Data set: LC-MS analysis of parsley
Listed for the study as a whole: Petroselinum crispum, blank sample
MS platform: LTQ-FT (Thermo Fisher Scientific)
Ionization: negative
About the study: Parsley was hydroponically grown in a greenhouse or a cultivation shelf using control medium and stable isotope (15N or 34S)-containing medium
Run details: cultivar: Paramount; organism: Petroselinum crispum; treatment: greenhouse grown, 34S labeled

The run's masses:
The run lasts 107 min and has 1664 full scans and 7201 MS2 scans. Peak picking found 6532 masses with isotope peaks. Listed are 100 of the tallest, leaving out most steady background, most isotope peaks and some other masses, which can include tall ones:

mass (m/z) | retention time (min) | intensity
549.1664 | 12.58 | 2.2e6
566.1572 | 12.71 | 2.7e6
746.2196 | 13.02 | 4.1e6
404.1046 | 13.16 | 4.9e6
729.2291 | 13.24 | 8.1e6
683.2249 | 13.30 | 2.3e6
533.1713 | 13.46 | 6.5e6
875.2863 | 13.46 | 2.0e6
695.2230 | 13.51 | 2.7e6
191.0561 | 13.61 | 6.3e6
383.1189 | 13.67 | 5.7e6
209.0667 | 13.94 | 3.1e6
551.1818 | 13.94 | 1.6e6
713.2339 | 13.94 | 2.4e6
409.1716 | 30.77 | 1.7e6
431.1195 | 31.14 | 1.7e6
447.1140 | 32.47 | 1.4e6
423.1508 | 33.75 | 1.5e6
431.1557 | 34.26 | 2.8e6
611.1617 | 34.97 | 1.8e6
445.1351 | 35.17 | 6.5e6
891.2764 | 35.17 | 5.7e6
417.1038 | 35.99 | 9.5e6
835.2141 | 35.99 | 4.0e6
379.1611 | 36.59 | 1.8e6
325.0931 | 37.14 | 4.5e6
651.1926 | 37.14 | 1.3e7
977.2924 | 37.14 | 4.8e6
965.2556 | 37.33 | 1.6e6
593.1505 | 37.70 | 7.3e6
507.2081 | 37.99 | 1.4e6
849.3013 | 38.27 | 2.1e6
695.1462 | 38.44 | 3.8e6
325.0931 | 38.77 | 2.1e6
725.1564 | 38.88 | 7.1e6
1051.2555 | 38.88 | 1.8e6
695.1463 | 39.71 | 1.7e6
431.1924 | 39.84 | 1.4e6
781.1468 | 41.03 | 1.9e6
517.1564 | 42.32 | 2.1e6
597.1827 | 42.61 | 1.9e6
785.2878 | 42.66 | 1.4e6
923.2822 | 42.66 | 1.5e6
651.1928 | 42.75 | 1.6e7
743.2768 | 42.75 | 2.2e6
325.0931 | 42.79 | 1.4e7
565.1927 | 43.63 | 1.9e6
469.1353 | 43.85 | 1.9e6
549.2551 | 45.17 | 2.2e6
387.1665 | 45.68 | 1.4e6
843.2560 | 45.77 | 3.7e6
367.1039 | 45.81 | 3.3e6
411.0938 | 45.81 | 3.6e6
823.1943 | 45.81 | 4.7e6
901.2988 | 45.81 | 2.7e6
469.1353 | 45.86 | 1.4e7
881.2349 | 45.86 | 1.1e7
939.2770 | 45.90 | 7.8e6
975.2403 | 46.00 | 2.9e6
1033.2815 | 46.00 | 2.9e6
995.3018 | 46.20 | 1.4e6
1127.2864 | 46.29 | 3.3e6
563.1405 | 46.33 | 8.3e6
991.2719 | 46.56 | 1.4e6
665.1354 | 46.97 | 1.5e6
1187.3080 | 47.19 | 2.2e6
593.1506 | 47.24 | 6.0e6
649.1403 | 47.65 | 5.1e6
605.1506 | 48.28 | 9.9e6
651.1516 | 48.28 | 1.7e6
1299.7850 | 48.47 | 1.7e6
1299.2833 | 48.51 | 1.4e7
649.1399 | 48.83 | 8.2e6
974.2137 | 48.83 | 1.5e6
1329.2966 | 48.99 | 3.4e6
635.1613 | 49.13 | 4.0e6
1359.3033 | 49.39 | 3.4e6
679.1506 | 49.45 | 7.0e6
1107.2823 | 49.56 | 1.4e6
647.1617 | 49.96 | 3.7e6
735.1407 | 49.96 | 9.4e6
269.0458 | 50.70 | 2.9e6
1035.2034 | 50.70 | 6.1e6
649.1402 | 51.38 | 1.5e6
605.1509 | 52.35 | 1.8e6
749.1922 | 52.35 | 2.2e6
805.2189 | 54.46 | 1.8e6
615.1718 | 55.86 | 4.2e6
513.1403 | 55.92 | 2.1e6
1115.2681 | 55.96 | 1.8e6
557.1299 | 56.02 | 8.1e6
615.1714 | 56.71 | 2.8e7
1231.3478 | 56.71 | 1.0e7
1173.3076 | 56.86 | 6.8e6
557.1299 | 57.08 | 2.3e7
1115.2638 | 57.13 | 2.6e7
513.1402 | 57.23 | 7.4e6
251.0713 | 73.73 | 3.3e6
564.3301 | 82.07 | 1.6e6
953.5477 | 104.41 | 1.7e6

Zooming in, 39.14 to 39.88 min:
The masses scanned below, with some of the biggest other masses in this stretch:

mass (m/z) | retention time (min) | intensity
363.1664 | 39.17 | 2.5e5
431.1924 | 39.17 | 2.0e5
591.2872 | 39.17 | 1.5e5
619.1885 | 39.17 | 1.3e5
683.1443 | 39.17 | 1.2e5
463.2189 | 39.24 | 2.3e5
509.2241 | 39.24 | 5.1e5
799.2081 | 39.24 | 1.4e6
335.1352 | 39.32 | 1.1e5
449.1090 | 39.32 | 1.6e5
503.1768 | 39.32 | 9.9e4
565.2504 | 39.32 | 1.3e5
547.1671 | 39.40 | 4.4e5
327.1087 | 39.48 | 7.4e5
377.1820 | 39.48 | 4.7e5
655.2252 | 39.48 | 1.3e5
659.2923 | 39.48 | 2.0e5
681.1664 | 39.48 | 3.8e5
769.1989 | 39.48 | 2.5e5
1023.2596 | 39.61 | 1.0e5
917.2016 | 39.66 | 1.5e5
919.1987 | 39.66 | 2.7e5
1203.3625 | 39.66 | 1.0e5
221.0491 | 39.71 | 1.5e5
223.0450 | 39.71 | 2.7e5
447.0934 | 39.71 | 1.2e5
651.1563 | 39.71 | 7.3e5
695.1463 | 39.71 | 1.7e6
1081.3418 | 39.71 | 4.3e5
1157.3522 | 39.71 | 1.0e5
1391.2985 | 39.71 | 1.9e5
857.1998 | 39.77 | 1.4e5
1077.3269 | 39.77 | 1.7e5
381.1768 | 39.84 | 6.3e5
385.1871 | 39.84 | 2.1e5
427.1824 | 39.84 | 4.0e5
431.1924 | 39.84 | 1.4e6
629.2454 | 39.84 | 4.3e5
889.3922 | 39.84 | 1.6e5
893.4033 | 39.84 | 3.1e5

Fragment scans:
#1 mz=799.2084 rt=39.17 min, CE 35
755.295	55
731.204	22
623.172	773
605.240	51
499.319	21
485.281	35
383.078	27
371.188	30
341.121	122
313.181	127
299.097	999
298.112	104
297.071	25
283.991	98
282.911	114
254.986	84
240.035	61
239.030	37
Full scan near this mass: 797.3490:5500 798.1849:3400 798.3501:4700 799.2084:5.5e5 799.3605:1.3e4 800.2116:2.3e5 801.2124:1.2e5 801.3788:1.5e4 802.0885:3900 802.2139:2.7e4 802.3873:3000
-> [M-H]- of C38H40O19; a weak lead is isoscoparin 2''-[6-(E)-feruloylglucoside], COc1cc(C=CC(=O)OCC2OC(OC3C(c4c(O)cc5oc(-c6ccc(O)c(OC)c6)cc(=O)c5c4O)OC(CO)C(O)C3O)C(O)C(O)C2O)ccc1O or something close to it. A better scan would help confirm this.
Structure candidates for C38H40O19 [M-H]-, most likely first: isoscoparin 2''-[6-(E)-feruloylglucoside], COc1cc(C=CC(=O)OCC2OC(OC3C(c4c(O)cc5oc(-c6ccc(O)c(OC)c6)cc(=O)c5c4O)OC(CO)C(O)C3O)C(O)C(O)C2O)ccc1O (9%); COc1cc(C=CC(=O)OCC2OC(Oc3c(-c4ccc(O)c(OC)c4)oc4cc(O)cc(O)c4c3=O)C(OC3OC(C)C(O)C(O)C3O)C(O)C2O)ccc1O (8%); CCC1OC(Oc2c(-c3ccc(O)c(O)c3)oc3cc(O)cc(O)c3c2=O)C(OC2OC(COC(=O)C=Cc3ccc(O)c(OC)c3)C(O)C(O)C2O)C(O)C1O (6%); COc1cc(C=CC(=O)OCC2OC(OC3C(Oc4c(-c5ccc(O)c(O)c5)oc5cc(C)cc(O)c5c4=O)OC(CO)C(O)C3O)C(O)C(O)C2O)ccc1O (4%); Isorhamnetin 3-(3'''-ferulylrobinobioside), COc1cc(C=CC(=O)OC2C(O)C(C)OC(OCC3OC(Oc4c(-c5ccc(O)c(OC)c5)oc5cc(O)cc(O)c5c4=O)C(O)C(O)C3O)C2O)ccc1O (3%); other (70%)
Peak formulas, by exact mass: 605.240: C34H37O10-; 313.181: C20H25O3-; 299.097: C10H19O10-

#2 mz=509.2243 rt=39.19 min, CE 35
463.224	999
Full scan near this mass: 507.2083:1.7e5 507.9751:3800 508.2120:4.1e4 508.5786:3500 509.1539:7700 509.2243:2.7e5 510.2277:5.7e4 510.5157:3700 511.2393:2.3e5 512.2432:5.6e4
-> Tentative composition C22H37O13-.

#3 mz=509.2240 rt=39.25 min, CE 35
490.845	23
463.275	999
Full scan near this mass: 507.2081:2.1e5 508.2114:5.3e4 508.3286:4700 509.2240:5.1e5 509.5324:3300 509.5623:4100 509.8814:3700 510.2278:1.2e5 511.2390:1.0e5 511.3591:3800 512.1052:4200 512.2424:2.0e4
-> Tentative composition C22H37O13-. A better scan would help confirm this. Much of the strong signal is not assigned to this ion.

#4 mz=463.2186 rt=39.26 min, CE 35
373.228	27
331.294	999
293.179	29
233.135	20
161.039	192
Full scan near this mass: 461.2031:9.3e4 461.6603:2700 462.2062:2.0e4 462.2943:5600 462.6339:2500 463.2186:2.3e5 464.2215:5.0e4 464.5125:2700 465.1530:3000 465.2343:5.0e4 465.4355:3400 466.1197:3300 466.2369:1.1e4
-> Tentative composition C21H35O11-. This ion alone may not settle the call. Much of the strong signal is not assigned to this ion.

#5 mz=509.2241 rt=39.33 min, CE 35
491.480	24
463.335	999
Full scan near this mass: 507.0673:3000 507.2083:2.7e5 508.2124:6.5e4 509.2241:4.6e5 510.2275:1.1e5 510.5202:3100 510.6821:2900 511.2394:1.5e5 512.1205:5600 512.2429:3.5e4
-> Tentative composition C22H37O13-. A better scan would help confirm this. Much of the strong signal is not assigned to this ion.

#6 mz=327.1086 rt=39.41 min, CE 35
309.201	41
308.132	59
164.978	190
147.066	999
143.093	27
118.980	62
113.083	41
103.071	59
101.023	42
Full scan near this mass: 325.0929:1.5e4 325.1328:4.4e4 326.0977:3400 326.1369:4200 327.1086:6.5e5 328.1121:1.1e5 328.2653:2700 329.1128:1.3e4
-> Tentative composition C15H19O8-. A better scan would help confirm this.
Structure candidates for C15H20O8 [M-H]-, most likely first: O=C(CCOC1OC(CO)C(O)C(O)C1O)c1ccc(O)cc1 (11%); Oc1ccc(C=CCOCC2OC(O)C(O)C(O)C2O)cc1O (3%); other (86%)
Peak formulas, by exact mass: 147.066: C6H11O4-

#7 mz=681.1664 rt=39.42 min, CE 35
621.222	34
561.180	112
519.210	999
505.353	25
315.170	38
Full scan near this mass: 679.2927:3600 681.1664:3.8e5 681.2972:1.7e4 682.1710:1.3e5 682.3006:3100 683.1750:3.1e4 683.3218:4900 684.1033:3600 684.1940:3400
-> Tentative composition C30H33O18-. A better scan would help confirm this. Much of the strong signal is not assigned to this ion.

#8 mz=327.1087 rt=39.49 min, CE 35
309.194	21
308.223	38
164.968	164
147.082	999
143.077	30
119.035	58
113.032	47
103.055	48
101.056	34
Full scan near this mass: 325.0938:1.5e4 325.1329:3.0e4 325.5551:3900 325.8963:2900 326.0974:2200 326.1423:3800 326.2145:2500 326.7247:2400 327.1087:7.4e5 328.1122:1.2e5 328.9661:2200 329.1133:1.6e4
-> Tentative composition C15H19O8-.
Peak formulas, by exact mass: 147.082: C10H11O-; 119.035: C4H7O4-; 103.055: C8H7-

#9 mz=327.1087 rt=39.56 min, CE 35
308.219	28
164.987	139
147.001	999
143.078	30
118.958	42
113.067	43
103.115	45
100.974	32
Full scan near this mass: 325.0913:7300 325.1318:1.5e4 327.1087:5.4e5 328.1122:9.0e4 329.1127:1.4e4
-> Tentative composition C15H19O8-. A better scan would help confirm this. Much of the strong signal is not assigned to this ion.

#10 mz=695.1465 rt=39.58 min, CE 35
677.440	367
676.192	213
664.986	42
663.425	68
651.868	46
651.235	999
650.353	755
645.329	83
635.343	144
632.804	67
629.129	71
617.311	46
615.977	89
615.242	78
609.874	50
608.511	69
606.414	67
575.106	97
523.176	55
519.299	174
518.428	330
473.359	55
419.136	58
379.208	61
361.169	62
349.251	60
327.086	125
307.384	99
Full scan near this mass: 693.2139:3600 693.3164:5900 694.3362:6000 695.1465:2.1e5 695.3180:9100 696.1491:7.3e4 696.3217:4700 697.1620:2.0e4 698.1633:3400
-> Tentative composition C30H31O19-. Much of the strong signal is not assigned to this ion.

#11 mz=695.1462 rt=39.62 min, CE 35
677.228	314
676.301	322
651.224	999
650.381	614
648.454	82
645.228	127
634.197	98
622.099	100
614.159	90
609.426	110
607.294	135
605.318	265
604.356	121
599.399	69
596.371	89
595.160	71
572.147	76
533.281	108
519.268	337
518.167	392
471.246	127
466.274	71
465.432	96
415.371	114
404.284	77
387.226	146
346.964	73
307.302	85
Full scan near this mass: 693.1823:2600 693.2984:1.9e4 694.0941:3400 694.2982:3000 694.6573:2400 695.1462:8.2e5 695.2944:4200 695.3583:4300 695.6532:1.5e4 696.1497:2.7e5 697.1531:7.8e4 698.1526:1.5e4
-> Tentative composition C30H31O19-. Much of the strong signal is not assigned to this ion.

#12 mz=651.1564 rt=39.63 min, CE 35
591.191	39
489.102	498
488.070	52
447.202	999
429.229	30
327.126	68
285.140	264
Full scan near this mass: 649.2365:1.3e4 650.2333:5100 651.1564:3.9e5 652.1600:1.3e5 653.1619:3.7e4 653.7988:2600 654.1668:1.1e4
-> Tentative composition C29H31O17-.

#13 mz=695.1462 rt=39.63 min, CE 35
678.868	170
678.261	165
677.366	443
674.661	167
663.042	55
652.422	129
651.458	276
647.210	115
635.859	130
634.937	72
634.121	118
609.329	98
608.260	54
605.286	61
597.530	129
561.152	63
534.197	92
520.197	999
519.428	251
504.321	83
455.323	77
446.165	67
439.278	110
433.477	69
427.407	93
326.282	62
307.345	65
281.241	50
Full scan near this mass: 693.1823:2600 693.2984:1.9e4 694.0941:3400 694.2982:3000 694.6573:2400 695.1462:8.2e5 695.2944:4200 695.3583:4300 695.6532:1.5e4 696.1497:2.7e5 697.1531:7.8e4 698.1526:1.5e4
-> Tentative composition C30H31O19-. A better scan would help confirm this. Much of the strong signal is not assigned to this ion.

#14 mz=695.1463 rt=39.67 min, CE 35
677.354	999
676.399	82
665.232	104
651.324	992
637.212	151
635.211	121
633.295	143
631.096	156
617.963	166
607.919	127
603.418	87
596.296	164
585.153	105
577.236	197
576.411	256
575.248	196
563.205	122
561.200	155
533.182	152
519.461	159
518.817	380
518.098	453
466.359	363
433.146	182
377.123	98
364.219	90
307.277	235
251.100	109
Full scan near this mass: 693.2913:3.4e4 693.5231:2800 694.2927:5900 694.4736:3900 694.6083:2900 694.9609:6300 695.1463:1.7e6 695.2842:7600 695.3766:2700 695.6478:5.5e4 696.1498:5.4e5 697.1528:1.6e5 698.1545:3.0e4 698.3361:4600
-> Tentative composition C30H31O19-. A better scan would help confirm this. Much of the strong signal is not assigned to this ion.

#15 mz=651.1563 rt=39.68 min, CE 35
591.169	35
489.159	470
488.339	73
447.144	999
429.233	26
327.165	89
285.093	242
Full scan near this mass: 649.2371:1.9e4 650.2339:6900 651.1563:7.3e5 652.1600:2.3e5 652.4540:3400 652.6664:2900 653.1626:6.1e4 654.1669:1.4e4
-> Candidate ion formulas, none certain: C21H37N2O17P2- 0.25. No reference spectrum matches.

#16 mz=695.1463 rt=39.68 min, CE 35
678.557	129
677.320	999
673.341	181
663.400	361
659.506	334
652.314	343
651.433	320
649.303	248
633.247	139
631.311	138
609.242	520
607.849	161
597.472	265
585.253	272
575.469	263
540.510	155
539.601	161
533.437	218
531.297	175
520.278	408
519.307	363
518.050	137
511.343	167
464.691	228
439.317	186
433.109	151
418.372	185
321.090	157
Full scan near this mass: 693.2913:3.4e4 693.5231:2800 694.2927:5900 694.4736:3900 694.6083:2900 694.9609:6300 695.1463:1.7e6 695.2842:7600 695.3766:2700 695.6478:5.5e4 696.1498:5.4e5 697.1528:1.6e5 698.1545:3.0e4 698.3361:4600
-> Tentative composition C30H31O19-. A better scan would help confirm this. Much of the strong signal is not assigned to this ion.

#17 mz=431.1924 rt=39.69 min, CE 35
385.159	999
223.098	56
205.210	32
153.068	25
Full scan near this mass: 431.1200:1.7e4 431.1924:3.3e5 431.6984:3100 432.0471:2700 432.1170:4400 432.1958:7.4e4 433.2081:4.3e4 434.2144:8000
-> Tentative composition C20H31O10-. A better scan would help confirm this. Much of the strong signal is not assigned to this ion.

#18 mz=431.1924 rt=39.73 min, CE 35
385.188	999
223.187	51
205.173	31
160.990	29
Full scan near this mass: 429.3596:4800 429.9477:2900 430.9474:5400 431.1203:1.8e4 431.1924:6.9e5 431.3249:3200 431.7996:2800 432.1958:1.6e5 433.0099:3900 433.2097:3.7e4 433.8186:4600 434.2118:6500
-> Tentative composition C20H31O10-.
Peak formulas, by exact mass: 385.188: C19H29O8- (CH2O2 lost)

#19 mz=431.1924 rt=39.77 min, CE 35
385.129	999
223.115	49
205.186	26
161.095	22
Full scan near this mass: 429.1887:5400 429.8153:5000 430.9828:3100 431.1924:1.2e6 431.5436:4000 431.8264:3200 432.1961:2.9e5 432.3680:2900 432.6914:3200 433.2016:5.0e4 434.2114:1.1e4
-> Tentative composition C20H31O10-. A better scan would help confirm this. Much of the strong signal is not assigned to this ion.

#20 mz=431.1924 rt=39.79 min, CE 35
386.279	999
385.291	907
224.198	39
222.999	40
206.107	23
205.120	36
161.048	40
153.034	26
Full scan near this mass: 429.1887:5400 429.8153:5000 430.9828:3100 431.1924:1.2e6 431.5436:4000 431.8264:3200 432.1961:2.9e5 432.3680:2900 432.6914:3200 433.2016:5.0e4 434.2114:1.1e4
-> Tentative composition C20H31O10-. A better scan would help confirm this. Much of the strong signal is not assigned to this ion.

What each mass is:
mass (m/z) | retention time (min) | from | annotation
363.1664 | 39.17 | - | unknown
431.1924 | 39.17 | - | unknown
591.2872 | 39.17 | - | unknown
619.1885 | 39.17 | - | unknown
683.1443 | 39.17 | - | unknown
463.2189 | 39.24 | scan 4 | tentatively C21H35O11- (the spectrum may be mixed)
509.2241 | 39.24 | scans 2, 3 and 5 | tentatively C22H37O13-
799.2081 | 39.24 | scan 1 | tentatively isoscoparin 2''-[6-(E)-feruloylglucoside] or an isomer, C38H40O19 [M-H]-
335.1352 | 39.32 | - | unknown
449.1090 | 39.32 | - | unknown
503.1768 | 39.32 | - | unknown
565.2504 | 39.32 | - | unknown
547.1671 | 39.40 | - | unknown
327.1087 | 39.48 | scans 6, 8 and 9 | tentatively C15H19O8-
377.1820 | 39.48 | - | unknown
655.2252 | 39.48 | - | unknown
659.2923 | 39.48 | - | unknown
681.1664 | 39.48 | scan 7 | tentatively C30H33O18- (the spectrum may be mixed)
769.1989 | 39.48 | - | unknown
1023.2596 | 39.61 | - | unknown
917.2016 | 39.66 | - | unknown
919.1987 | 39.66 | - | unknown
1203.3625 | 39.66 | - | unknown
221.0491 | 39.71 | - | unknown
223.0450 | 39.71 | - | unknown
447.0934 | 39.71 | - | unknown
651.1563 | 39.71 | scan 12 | tentatively C29H31O17-
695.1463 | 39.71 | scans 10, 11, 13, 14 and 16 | tentatively C30H31O19- (the spectrum may be mixed)
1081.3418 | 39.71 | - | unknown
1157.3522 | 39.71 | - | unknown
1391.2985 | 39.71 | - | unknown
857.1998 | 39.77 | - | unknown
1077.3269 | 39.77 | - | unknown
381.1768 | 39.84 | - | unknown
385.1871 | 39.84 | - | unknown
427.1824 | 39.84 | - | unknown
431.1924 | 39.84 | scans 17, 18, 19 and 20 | tentatively C20H31O10- (the spectrum may be mixed)
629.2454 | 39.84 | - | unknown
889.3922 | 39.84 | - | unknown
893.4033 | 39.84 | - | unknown